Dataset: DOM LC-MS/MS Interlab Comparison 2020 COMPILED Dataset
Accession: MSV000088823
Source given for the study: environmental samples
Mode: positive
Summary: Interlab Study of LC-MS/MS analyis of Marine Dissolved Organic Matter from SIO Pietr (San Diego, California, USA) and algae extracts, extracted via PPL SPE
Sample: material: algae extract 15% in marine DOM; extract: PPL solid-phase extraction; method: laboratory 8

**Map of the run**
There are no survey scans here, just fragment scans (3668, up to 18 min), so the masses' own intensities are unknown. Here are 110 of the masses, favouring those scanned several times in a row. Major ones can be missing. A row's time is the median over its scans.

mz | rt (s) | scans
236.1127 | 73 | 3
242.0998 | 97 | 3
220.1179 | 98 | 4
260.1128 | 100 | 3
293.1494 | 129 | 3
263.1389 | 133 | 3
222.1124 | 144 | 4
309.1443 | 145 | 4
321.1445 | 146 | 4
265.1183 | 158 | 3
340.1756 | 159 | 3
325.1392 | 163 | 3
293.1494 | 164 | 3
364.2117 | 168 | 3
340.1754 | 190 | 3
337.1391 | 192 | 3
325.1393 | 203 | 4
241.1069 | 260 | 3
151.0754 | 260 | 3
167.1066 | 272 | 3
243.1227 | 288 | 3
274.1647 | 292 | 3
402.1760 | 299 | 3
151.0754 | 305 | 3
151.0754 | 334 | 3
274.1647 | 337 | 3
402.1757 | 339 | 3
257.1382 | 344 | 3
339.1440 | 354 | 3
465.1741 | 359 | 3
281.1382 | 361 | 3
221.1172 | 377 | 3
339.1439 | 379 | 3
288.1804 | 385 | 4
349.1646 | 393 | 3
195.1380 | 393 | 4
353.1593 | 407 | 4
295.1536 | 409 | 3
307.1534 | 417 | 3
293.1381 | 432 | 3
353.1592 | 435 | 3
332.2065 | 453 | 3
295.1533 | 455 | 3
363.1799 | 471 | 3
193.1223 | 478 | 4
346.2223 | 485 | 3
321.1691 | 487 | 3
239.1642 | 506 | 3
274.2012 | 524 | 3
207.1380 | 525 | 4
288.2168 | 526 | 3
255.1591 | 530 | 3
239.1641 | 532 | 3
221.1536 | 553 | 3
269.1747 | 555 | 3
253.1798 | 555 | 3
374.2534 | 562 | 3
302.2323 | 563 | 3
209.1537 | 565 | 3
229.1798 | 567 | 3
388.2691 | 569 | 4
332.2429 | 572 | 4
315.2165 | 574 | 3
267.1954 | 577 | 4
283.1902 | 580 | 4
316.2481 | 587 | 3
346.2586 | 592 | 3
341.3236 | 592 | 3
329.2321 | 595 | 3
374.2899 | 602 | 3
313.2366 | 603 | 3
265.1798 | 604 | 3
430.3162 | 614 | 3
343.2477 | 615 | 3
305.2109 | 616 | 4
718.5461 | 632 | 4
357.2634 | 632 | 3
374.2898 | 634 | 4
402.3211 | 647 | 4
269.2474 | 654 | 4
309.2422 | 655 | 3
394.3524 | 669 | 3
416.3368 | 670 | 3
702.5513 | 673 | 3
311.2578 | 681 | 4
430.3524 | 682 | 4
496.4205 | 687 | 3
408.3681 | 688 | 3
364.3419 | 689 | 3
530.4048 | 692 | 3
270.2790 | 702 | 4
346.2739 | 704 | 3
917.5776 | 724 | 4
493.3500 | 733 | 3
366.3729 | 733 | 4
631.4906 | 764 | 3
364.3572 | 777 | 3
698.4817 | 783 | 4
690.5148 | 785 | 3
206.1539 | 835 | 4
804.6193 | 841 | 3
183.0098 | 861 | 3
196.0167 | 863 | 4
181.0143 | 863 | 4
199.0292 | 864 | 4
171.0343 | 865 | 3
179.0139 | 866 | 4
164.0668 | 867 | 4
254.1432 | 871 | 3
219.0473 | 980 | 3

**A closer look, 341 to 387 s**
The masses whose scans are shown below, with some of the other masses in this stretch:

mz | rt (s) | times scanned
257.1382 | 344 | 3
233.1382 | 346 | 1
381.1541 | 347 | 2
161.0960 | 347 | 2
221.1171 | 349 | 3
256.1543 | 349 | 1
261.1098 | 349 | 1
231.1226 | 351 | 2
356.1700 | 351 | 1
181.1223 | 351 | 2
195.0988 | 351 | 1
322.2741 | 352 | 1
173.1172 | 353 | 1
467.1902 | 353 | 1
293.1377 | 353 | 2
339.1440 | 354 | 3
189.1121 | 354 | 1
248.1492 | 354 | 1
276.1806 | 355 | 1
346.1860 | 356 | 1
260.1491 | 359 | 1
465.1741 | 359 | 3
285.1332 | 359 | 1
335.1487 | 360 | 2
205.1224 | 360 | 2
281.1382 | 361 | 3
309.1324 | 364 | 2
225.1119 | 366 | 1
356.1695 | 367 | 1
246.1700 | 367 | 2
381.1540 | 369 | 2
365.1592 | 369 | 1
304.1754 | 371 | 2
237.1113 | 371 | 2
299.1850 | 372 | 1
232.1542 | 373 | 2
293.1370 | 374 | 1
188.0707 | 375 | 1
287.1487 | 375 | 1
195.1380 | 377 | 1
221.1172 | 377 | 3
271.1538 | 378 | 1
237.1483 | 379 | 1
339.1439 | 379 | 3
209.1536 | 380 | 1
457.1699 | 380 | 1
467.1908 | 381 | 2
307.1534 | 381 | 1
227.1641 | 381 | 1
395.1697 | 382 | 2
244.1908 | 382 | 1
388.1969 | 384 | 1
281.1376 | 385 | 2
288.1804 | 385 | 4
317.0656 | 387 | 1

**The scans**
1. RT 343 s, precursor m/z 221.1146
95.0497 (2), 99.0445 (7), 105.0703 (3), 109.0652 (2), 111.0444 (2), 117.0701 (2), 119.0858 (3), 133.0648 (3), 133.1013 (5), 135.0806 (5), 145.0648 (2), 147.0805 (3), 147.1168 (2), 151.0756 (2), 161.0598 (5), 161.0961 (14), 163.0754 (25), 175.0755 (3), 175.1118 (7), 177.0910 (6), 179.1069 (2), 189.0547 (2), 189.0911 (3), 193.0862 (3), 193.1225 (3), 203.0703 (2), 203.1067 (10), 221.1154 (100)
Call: Likely formula C11H18O3 ([M+Na]+, ion C11H18NaO3+).

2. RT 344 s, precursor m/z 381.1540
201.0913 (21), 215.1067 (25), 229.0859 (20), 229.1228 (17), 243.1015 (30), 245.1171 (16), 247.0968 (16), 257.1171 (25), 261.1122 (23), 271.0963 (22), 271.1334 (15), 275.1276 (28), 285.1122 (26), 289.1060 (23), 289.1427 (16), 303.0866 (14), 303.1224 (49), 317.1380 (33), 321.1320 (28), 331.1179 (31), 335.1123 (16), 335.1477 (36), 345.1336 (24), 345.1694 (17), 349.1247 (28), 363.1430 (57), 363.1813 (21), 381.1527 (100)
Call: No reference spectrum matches. Formula: undetermined. Precursor loses 2 H2O to 345.1336, C2H6O to 335.1123, CH2O2 + H2O to 317.1380, C6H12O6 to 201.0913.

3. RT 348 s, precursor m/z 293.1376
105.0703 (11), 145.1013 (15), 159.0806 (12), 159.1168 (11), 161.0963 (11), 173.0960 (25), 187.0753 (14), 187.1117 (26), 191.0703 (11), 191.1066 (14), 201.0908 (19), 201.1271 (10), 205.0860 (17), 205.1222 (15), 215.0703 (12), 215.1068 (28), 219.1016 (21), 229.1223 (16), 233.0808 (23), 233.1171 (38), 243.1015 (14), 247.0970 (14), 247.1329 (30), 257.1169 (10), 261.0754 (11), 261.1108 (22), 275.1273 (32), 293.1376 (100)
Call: Composition C16H21O5+; not identified further.
Peak formulas, by exact mass:
- 105.0703 = C8H9+
- 145.1013 = C11H13+
- 159.0806 = C11H11O+
- 159.1168 = C12H15+
- 161.0963 = C11H13O+
- 173.0960 = C12H13O+
- 187.0753 = C12H11O2+
- 187.1117 = C13H15O+
- 191.0703 = C11H11O3+
- 191.1066 = C12H15O2+
- 201.0908 = C13H13O2+ (loss of C3H8O3)
- 201.1271 = C14H17O+ (loss of C2H4O4)
- 205.0860 = C12H13O3+ (loss of C4H8O2)
- 205.1222 = C13H17O2+ (loss of C3H4O3)
- 215.0703 = C13H11O3+
- 215.1068 = C14H15O2+ (loss of C2H6O3)
- 219.1016 = C13H15O3+ (loss of C3H6O2)
- 229.1223 = C15H17O2+ (loss of CH2O2 + H2O)
- 233.0808 = C13H13O4+ (loss of C3H8O)
- 233.1171 = C14H17O3+ (loss of C2H4O2)
- 243.1015 = C15H15O3+
- 247.0970 = C14H15O4+ (loss of C2H6O)
- 247.1329 = C15H19O3+ (loss of CH2O2)
- 257.1169 = C16H17O3+ (loss of 2 H2O)
- 293.1376 = C16H21O5+ (precursor)

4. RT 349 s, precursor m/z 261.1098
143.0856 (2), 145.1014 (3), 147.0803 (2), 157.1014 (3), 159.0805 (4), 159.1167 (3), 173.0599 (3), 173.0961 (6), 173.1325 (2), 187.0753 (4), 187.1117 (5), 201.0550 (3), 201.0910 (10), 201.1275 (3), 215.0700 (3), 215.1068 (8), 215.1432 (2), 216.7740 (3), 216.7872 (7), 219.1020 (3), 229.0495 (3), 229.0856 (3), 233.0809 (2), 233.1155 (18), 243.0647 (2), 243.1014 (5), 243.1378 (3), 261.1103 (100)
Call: Composition C13H18NaO4+; not identified further. Another ion of the same compound would help confirm this.
Peak formulas, by exact mass:
- 143.0856 = C11H11+
- 145.1014 = C11H13+
- 147.0803 = C10H11O+
- 157.1014 = C12H13+
- 159.0805 = C11H11O+
- 159.1167 = C12H15+
- 173.0599 = C11H9O2+
- 173.0961 = C12H13O+
- 187.0753 = C12H11O2+
- 187.1117 = C13H15O+
- 201.0910 = C13H13O2+
- 219.1020 = C13H15O3+
- 233.1155 = C12H18NaO3+ (loss of CO)
- 261.1103 = C13H18NaO4+ (precursor)

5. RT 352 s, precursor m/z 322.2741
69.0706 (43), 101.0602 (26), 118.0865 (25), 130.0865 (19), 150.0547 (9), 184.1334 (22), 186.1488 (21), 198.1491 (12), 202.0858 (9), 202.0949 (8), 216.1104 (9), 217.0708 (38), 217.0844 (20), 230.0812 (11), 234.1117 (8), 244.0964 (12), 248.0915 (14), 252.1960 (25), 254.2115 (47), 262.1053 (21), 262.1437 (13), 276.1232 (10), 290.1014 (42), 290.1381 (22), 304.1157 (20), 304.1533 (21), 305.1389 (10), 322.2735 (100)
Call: Tentative composition C20H36NO2+.

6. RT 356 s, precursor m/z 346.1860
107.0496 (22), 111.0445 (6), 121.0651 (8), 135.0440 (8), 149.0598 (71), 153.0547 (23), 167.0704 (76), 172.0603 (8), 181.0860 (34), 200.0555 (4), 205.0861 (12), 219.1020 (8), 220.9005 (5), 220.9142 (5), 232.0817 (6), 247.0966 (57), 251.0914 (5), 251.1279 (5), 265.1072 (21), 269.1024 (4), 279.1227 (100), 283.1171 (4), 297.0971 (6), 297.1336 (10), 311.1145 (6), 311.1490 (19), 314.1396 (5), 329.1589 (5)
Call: Likely formula C16H24O7 ([M+NH4]+, ion C16H28NO7+).
Peak formulas, by exact mass:
- 107.0496 = C7H7O+
- 111.0445 = C6H7O2+
- 121.0651 = C8H9O+
- 135.0440 = C8H7O2+
- 149.0598 = C9H9O2+
- 153.0547 = C8H9O3+
- 167.0704 = C9H11O3+
- 172.0603 = C7H10NO4+
- 181.0860 = C10H13O3+
- 200.0555 = C8H10NO5+
- 219.1020 = C13H15O3+
- 232.0817 = C9H14NO6+
- 247.0966 = C14H15O4+
- 251.0914 = C13H15O5+
- 251.1279 = C14H19O4+
- 265.1072 = C14H17O5+
- 269.1024 = C13H17O6+
- 279.1227 = C15H19O5+
- 297.1336 = C15H21O6+
- 311.1490 = C16H23O6+ (loss of H2O + NH3)

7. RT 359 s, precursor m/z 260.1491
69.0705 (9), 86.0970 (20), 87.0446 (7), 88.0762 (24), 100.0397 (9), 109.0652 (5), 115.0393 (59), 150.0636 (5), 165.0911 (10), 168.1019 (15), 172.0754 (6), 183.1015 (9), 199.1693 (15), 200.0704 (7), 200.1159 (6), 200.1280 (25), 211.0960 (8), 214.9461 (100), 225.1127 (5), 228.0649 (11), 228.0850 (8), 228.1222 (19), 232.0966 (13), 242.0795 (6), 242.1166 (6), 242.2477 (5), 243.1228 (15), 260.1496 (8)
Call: Tentative composition C12H22NO5+.

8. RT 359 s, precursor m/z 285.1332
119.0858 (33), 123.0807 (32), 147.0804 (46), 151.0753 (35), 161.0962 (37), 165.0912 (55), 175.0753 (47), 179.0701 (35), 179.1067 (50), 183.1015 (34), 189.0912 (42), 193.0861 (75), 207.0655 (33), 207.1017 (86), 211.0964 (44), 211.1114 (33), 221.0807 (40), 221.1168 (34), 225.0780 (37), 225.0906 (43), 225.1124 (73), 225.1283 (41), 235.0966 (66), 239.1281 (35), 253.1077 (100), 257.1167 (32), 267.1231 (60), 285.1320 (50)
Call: Likely formula C14H20O6 ([M+H]+, ion C14H21O6+).
Peak formulas, by exact mass:
- 119.0858 = C9H11+
- 123.0807 = C8H11O+
- 147.0804 = C10H11O+
- 151.0753 = C9H11O2+
- 161.0962 = C11H13O+
- 165.0912 = C10H13O2+
- 175.0753 = C11H11O2+
- 179.0701 = C10H11O3+
- 179.1067 = C11H15O2+
- 183.1015 = C10H15O3+
- 189.0912 = C12H13O2+
- 193.0861 = C11H13O3+ (loss of C3H8O3)
- 207.0655 = C11H11O4+
- 207.1017 = C12H15O3+ (loss of C2H6O3)
- 211.0964 = C11H15O4+ (loss of C3H6O2)
- 221.0807 = C12H13O4+
- 221.1168 = C13H17O3+ (loss of CH2O2 + H2O)
- 225.1124 = C12H17O4+ (loss of C2H4O2)
- 235.0966 = C13H15O4+
- 239.1281 = C13H19O4+ (loss of CH2O2)
- 253.1077 = C13H17O5+ (loss of CH4O)
- 267.1231 = C14H19O5+ (loss of H2O)
- 285.1320 = C14H21O6+ (precursor)

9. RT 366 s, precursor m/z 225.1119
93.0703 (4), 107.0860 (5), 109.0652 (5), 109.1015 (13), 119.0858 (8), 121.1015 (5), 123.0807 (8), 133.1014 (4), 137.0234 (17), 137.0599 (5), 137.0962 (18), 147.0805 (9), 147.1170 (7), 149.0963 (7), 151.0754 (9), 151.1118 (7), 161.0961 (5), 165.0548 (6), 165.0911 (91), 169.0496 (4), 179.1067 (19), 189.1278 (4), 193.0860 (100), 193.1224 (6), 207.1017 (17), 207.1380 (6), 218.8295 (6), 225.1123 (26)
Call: Level 3: related to the [M+H-H2O]+ ion of Vanylglycol, COc1cc(C(O)CO)ccc1O, with +C3H6O (+58.0419 Da). Ion formula C12H17O4+. The scaffold is a hypothesis.
Peak formulas, by exact mass:
- 137.0599 = C8H9O2+ (loss of C4H8O2)
- 137.0962 = C9H13O+ (loss of C3H4O3)
- 149.0963 = C10H13O+ (loss of C2H4O3)
- 151.0754 = C9H11O2+ (loss of C3H6O2)
- 165.0911 = C10H13O2+ (loss of C2H4O2)
- 179.1067 = C11H15O2+ (loss of CH2O2)
- 193.0860 = C11H13O3+ (loss of CH4O)
- 207.1017 = C12H15O3+ (loss of H2O)
- 225.1123 = C12H17O4+ (precursor)

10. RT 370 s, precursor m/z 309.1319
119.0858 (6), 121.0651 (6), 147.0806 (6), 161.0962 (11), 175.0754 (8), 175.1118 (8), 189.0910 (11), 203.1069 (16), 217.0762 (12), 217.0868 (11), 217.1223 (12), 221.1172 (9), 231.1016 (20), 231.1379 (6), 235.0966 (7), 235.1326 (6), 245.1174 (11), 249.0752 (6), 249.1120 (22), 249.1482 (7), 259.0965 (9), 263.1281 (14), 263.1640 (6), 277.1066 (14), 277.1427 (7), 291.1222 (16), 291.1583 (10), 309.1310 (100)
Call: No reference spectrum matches. Tentative formulas, best first: C11H22ClN4O4+ 0.10. Precursor loses H2O to 291.1222, CH4O to 277.1066, CH2O2 to 263.1281, C2H4O2 to 249.1120. Small ions: 121.0651 C8H9O+, 119.0858 C9H11+.

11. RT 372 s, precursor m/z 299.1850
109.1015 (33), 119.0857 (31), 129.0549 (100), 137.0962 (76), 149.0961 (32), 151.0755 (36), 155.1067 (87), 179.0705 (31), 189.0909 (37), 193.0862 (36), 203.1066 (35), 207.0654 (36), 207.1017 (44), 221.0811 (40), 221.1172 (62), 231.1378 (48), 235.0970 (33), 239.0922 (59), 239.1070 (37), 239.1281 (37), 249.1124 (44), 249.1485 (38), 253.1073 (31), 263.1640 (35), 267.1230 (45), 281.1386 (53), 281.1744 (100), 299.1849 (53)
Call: Tentative composition C16H27O5+.
Peak formulas, by exact mass:
- 109.1015 = C8H13+
- 119.0857 = C9H11+
- 129.0549 = C6H9O3+
- 137.0962 = C9H13O+
- 149.0961 = C10H13O+
- 151.0755 = C9H11O2+
- 155.1067 = C9H15O2+
- 203.1066 = C13H15O2+
- 221.1172 = C13H17O3+
- 231.1378 = C15H19O2+
- 239.1281 = C13H19O4+ (loss of C3H8O)
- 249.1485 = C15H21O3+
- 263.1640 = C16H23O3+ (loss of 2 H2O)
- 281.1744 = C16H25O4+ (loss of H2O)
- 299.1849 = C16H27O5+ (precursor)

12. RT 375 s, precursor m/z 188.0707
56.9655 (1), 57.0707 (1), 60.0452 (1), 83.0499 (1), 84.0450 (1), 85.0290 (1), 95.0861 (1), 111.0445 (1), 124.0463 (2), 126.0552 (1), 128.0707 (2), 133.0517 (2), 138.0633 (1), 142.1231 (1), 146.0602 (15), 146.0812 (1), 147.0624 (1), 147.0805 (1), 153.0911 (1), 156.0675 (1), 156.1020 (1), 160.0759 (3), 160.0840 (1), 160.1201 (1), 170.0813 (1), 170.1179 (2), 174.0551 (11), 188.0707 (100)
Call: Composition C11H10NO2+; not identified further.
Peak formulas, by exact mass:
- 84.0450 = C4H6NO+
- 111.0445 = C6H7O2+ (loss of C5H3N)
- 133.0517 = C8H7NO+•
- 146.0602 = C9H8NO+ (loss of C2H2O)
- 160.0759 = C10H10NO+ (loss of CO)
- 174.0551 = C10H8NO2+ (loss of CH2)
- 188.0707 = C11H10NO2+ (precursor)

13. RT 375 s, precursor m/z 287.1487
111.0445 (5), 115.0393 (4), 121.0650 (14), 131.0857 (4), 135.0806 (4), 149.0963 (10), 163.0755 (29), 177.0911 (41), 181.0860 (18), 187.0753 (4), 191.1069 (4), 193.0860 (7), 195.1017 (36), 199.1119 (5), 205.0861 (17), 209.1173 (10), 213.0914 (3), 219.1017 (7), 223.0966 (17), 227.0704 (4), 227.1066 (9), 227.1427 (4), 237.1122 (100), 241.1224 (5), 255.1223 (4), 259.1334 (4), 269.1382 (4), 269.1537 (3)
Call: Likely formula C14H22O6 ([M+H]+, ion C14H23O6+).
Peak formulas, by exact mass:
- 111.0445 = C6H7O2+
- 121.0650 = C8H9O+
- 135.0806 = C9H11O+
- 149.0963 = C10H13O+
- 177.0911 = C11H13O2+
- 181.0860 = C10H13O3+
- 187.0753 = C12H11O2+
- 193.0860 = C11H13O3+
- 195.1017 = C11H15O3+ (loss of C3H8O3)
- 205.0861 = C12H13O3+
- 209.1173 = C12H17O3+ (loss of C2H6O3)
- 219.1017 = C13H15O3+
- 223.0966 = C12H15O4+
- 237.1122 = C13H17O4+
- 269.1382 = C14H21O5+ (loss of H2O)

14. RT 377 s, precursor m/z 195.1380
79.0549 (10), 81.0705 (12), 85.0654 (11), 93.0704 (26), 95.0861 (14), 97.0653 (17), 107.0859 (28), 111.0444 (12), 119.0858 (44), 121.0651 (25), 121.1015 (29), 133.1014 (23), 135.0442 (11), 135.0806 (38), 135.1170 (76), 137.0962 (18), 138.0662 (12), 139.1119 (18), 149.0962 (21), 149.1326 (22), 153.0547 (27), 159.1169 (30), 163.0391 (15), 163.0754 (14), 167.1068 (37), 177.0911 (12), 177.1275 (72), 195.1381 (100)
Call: Composition C12H19O2+; not identified further.
Peak formulas, by exact mass:
- 79.0549 = C6H7+
- 81.0705 = C6H9+
- 85.0654 = C5H9O+
- 93.0704 = C7H9+
- 95.0861 = C7H11+
- 97.0653 = C6H9O+ (loss of C6H10O)
- 107.0859 = C8H11+ (loss of C4H8O2)
- 111.0444 = C6H7O2+ (loss of C6H12)
- 119.0858 = C9H11+ (loss of C3H8O2)
- 121.0651 = C8H9O+ (loss of C4H10O)
- 121.1015 = C9H13+ (loss of C3H6O2)
- 133.1014 = C10H13+ (loss of C2H6O2)
- 135.0806 = C9H11O+ (loss of C3H8O)
- 135.1170 = C10H15+ (loss of C2H4O2)
- 137.0962 = C9H13O+ (loss of C3H6O)
- 139.1119 = C9H15O+ (loss of C3H4O)
- 149.0962 = C10H13O+ (loss of C2H6O)
- 149.1326 = C11H17+ (loss of CH2O2)
- 159.1169 = C12H15+ (loss of 2 H2O)
- 167.1068 = C10H15O2+ (loss of C2H4)
- 177.1275 = C12H17O+ (loss of H2O)
- 195.1381 = C12H19O2+ (precursor)

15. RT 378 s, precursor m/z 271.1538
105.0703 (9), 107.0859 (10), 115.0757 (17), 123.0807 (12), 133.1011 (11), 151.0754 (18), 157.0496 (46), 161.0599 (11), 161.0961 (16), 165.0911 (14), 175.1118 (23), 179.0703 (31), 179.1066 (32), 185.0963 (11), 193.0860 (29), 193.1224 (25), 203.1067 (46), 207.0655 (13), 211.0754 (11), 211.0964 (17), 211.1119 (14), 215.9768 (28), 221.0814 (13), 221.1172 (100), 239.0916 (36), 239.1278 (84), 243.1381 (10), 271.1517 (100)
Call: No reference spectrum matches. Tentative formulas, best first: C14H23O5+ 0.69. The first would be C14H22O5 as [M+H]+. If C14H23O5+: assigned ions: 239.1278 C13H19O4+, 221.1172 C13H17O3+, 211.0964 C11H15O4+, 203.1067 C13H15O2+, 193.1224 C12H17O2+, 193.0860 C11H13O3+, 185.0963 C13H13O+, 179.1066 C11H15O2+, 175.1118 C12H15O+, 165.0911 C10H13O2+, 161.0961 C11H13O+, 157.0496 C7H9O4+, 151.0754 C9H11O2+, 133.1011 C10H13+, 123.0807 C8H11O+, 115.0757 C6H11O2+, 107.0859 C8H11+, 105.0703 C8H9+. Precursor loses CH4O to 239.1278.

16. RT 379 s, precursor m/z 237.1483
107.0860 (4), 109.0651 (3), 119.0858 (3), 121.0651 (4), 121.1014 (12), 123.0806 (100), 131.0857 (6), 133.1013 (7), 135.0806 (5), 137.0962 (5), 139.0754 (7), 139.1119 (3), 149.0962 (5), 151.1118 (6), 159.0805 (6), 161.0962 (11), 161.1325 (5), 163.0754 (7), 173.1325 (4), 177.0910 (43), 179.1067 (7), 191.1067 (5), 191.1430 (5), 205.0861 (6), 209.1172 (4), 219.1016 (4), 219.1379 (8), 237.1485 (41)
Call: Composition C14H21O3+; not identified further.
Peak formulas, by exact mass:
- 121.0651 = C8H9O+
- 121.1014 = C9H13+
- 123.0806 = C8H11O+
- 131.0857 = C10H11+
- 133.1013 = C10H13+
- 135.0806 = C9H11O+
- 137.0962 = C9H13O+
- 139.0754 = C8H11O2+ (loss of C6H10O)
- 149.0962 = C10H13O+ (loss of C4H8O2)
- 151.1118 = C10H15O+ (loss of C4H6O2)
- 159.0805 = C11H11O+
- 161.0962 = C11H13O+ (loss of C3H8O2)
- 161.1325 = C12H17+ (loss of C2H4O3)
- 163.0754 = C10H11O2+ (loss of C4H10O)
- 173.1325 = C13H17+ (loss of CH2O2 + H2O)
- 177.0910 = C11H13O2+ (loss of C3H8O)
- 179.1067 = C11H15O2+ (loss of C3H6O)
- 191.1067 = C12H15O2+ (loss of C2H6O)
- 191.1430 = C13H19O+ (loss of CH2O2)
- 209.1172 = C12H17O3+ (loss of C2H4)
- 219.1379 = C14H19O2+ (loss of H2O)
- 237.1485 = C14H21O3+ (precursor)

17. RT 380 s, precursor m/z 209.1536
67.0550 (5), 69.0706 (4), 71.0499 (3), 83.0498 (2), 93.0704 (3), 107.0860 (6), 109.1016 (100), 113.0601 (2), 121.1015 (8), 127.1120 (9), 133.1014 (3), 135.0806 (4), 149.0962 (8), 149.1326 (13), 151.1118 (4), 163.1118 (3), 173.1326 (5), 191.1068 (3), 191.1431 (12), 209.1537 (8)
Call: Composition C13H21O2+; not identified further.
Peak formulas, by exact mass:
- 67.0550 = C5H7+
- 107.0860 = C8H11+
- 109.1016 = C8H13+
- 121.1015 = C9H13+ (loss of C4H8O2)
- 127.1120 = C8H15O+ (loss of C5H6O)
- 135.0806 = C9H11O+ (loss of C4H10O)
- 149.0962 = C10H13O+ (loss of C3H8O)
- 149.1326 = C11H17+ (loss of C2H4O2)
- 151.1118 = C10H15O+ (loss of C3H6O)
- 173.1326 = C13H17+ (loss of 2 H2O)
- 191.1431 = C13H19O+ (loss of H2O)
- 209.1537 = C13H21O2+ (precursor)

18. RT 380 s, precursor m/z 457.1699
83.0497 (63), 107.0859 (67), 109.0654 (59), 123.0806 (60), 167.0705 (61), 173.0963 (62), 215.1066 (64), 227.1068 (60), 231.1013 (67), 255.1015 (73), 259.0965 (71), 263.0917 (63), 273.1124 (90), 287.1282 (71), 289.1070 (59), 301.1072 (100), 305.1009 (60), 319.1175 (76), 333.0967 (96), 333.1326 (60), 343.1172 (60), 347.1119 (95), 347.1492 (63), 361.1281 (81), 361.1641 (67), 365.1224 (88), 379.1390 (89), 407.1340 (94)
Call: Tentative composition C21H29O11+.
Peak formulas, by exact mass:
- 83.0497 = C5H7O+
- 107.0859 = C8H11+
- 109.0654 = C7H9O+
- 123.0806 = C8H11O+
- 167.0705 = C9H11O3+
- 173.0963 = C12H13O+
- 215.1066 = C14H15O2+
- 227.1068 = C15H15O2+
- 231.1013 = C14H15O3+
- 259.0965 = C15H15O4+
- 263.0917 = C14H15O5+
- 273.1124 = C16H17O4+
- 287.1282 = C17H19O4+
- 289.1070 = C16H17O5+
- 319.1175 = C17H19O6+
- 343.1172 = C19H19O6+
- 347.1492 = C19H23O6+
- 361.1281 = C19H21O7+
- 379.1390 = C19H23O8+ (loss of C2H6O3)
- 407.1340 = C20H23O9+

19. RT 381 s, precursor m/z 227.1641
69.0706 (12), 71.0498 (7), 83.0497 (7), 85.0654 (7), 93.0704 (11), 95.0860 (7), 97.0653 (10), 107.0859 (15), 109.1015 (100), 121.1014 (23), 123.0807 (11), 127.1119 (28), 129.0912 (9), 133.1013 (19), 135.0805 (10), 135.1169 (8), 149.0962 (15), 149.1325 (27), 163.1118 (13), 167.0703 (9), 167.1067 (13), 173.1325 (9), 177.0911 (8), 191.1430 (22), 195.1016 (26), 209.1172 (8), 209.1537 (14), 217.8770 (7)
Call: Composition C13H23O3+; not identified further.
Peak formulas, by exact mass:
- 69.0706 = C5H9+
- 71.0498 = C4H7O+
- 83.0497 = C5H7O+
- 85.0654 = C5H9O+
- 93.0704 = C7H9+
- 95.0860 = C7H11+
- 97.0653 = C6H9O+
- 107.0859 = C8H11+
- 109.1015 = C8H13+
- 121.1014 = C9H13+
- 123.0807 = C8H11O+
- 127.1119 = C8H15O+
- 129.0912 = C7H13O2+ (loss of C6H10O)
- 133.1013 = C10H13+
- 135.1169 = C10H15+ (loss of C3H8O3)
- 149.0962 = C10H13O+
- 149.1325 = C11H17+ (loss of C2H6O3)
- 163.1118 = C11H15O+
- 167.1067 = C10H15O2+ (loss of C3H8O)
- 173.1325 = C13H17+ (loss of 3 H2O)
- 191.1430 = C13H19O+ (loss of 2 H2O)
- 209.1537 = C13H21O2+ (loss of H2O)

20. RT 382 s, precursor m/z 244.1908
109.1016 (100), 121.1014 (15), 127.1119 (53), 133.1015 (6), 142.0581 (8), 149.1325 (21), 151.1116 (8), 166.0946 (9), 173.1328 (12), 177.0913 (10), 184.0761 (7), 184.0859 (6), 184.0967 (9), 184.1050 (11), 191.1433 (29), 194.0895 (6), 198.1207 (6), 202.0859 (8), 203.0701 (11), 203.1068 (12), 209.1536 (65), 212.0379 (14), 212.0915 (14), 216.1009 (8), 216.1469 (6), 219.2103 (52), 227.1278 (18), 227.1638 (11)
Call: Likely formula C13H22O3 ([M+NH4]+, ion C13H26NO3+).
Peak formulas, by exact mass:
- 109.1016 = C8H13+
- 121.1014 = C9H13+
- 127.1119 = C8H15O+
- 133.1015 = C10H13+
- 149.1325 = C11H17+
- 151.1116 = C10H15O+
- 173.1328 = C13H17+
- 191.1433 = C13H19O+ (loss of 2 H2O + NH3)
- 209.1536 = C13H21O2+ (loss of H2O + NH3)
- 227.1638 = C13H23O3+ (loss of NH3)

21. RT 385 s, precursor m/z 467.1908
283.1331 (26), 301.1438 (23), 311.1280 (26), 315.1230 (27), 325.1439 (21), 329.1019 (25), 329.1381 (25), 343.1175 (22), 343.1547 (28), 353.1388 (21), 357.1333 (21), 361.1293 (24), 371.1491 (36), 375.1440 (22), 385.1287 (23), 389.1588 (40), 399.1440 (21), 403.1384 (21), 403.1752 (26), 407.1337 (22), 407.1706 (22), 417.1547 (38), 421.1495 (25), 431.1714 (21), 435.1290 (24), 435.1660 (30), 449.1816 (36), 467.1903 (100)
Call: Likely formula C23H30O10 ([M+H]+, ion C23H31O10+).
Peak formulas, by exact mass:
- 283.1331 = C18H19O3+
- 301.1438 = C18H21O4+
- 315.1230 = C18H19O5+
- 325.1439 = C20H21O4+
- 329.1381 = C19H21O5+
- 343.1547 = C20H23O5+
- 353.1388 = C21H21O5+
- 357.1333 = C20H21O6+
- 361.1293 = C19H21O7+
- 371.1491 = C21H23O6+
- 375.1440 = C20H23O7+ (loss of C3H8O3)
- 385.1287 = C21H21O7+
- 399.1440 = C22H23O7+
- 403.1384 = C21H23O8+
- 403.1752 = C22H27O7+ (loss of CH2O2 + H2O)
- 407.1337 = C20H23O9+ (loss of C3H8O)
- 407.1706 = C21H27O8+ (loss of C2H4O2)
- 417.1547 = C22H25O8+
- 421.1495 = C21H25O9+ (loss of C2H6O)
- 431.1714 = C23H27O8+ (loss of 2 H2O)
- 435.1660 = C22H27O9+ (loss of CH4O)
- 449.1816 = C23H29O9+ (loss of H2O)
- 467.1903 = C23H31O10+ (precursor)

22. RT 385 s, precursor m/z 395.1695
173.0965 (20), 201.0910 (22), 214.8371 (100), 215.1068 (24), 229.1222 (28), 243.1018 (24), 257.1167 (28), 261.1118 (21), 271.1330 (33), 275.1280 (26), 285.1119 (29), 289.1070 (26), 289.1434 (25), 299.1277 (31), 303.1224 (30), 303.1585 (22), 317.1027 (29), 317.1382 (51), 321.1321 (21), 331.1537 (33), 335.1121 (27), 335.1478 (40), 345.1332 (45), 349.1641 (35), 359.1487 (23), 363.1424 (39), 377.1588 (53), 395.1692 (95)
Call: Likely formula C20H26O8 ([M+H]+, ion C20H27O8+).
Peak formulas, by exact mass:
- 173.0965 = C12H13O+
- 201.0910 = C13H13O2+
- 215.1068 = C14H15O2+
- 229.1222 = C15H17O2+
- 243.1018 = C15H15O3+
- 261.1118 = C15H17O4+
- 271.1330 = C17H19O3+
- 275.1280 = C16H19O4+
- 285.1119 = C17H17O4+
- 289.1070 = C16H17O5+
- 289.1434 = C17H21O4+
- 299.1277 = C18H19O4+
- 303.1224 = C17H19O5+ (loss of C3H8O3)
- 317.1027 = C17H17O6+
- 317.1382 = C18H21O5+ (loss of C2H6O3)
- 331.1537 = C19H23O5+ (loss of CH2O2 + H2O)
- 345.1332 = C19H21O6+
- 359.1487 = C20H23O6+ (loss of 2 H2O)
- 395.1692 = C20H27O8+ (precursor)

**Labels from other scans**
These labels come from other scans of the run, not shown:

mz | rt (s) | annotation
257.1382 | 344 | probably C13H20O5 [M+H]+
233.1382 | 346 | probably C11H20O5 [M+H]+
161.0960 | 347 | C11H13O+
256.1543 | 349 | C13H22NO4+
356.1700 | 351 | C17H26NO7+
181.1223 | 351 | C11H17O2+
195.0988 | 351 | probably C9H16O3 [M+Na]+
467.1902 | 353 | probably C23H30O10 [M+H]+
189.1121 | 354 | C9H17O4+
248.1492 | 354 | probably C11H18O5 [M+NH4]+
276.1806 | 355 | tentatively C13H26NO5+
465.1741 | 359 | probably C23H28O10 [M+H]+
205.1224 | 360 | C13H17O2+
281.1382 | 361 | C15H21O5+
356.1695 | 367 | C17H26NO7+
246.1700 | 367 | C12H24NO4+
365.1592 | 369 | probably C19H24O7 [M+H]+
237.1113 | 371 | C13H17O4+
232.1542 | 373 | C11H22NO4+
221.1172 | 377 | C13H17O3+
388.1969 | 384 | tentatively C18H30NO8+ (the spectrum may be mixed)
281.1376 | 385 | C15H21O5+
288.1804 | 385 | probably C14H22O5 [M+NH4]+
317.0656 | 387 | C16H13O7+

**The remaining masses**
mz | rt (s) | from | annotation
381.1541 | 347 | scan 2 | unlabelled
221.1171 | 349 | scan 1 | probably C11H18O3 [M+Na]+
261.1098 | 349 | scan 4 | probably C13H18NaO4+
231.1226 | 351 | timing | probably [M+H]+ of the molecule that gives 248.1492 (C11H18O5)
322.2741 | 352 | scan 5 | tentatively C20H36NO2+
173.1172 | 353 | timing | probably [M+H]+ of the molecule that gives 195.0988 (C9H16O3)
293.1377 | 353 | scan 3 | C16H21O5+
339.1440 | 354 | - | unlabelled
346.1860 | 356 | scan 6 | probably C16H24O7 [M+NH4]+
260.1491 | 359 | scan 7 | tentatively C12H22NO5+
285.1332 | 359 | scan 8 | probably C14H20O6 [M+H]+
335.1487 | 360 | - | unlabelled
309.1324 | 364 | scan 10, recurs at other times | unlabelled (perhaps background, or a peak's tail)
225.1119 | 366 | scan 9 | C12H17O4+
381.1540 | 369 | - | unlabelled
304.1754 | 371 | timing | probably [M+NH4]+ of the molecule that gives 287.1487 (C14H22O6)
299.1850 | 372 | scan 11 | tentatively C16H27O5+
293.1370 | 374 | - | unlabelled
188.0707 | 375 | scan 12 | C11H10NO2+
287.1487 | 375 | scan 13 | probably C14H22O6 [M+H]+
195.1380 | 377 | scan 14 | C12H19O2+
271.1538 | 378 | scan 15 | unlabelled
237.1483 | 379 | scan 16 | C14H21O3+
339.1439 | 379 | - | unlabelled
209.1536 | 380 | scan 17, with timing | probably [M+H-H2O]+ of the molecule that gives 244.1908 (C13H22O3)
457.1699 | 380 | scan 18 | tentatively C21H29O11+
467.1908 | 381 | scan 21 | probably C23H30O10 [M+H]+
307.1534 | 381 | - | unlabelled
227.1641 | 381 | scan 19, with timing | probably [M+H]+ of the molecule that gives 244.1908 (C13H22O3)
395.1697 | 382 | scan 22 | probably C20H26O8 [M+H]+
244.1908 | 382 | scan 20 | probably C13H22O3 [M+NH4]+

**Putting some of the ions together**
- At 351 s, 2 masses probably come from one molecule, C9H16O3: 195.0988 [M+Na]+ and 173.1172 [M+H]+.
- At 354 s, 2 masses probably come from one molecule, C11H18O5: 248.1492 [M+NH4]+ and 231.1226 [M+H]+.
- At 375 s, 2 masses probably come from one molecule, C14H22O6: 287.1487 [M+H]+ and 304.1754 [M+NH4]+.
- At 382 s, 3 masses probably come from one molecule, C13H22O3: 244.1908 [M+NH4]+, 227.1641 [M+H]+ and 209.1536 [M+H-H2O]+.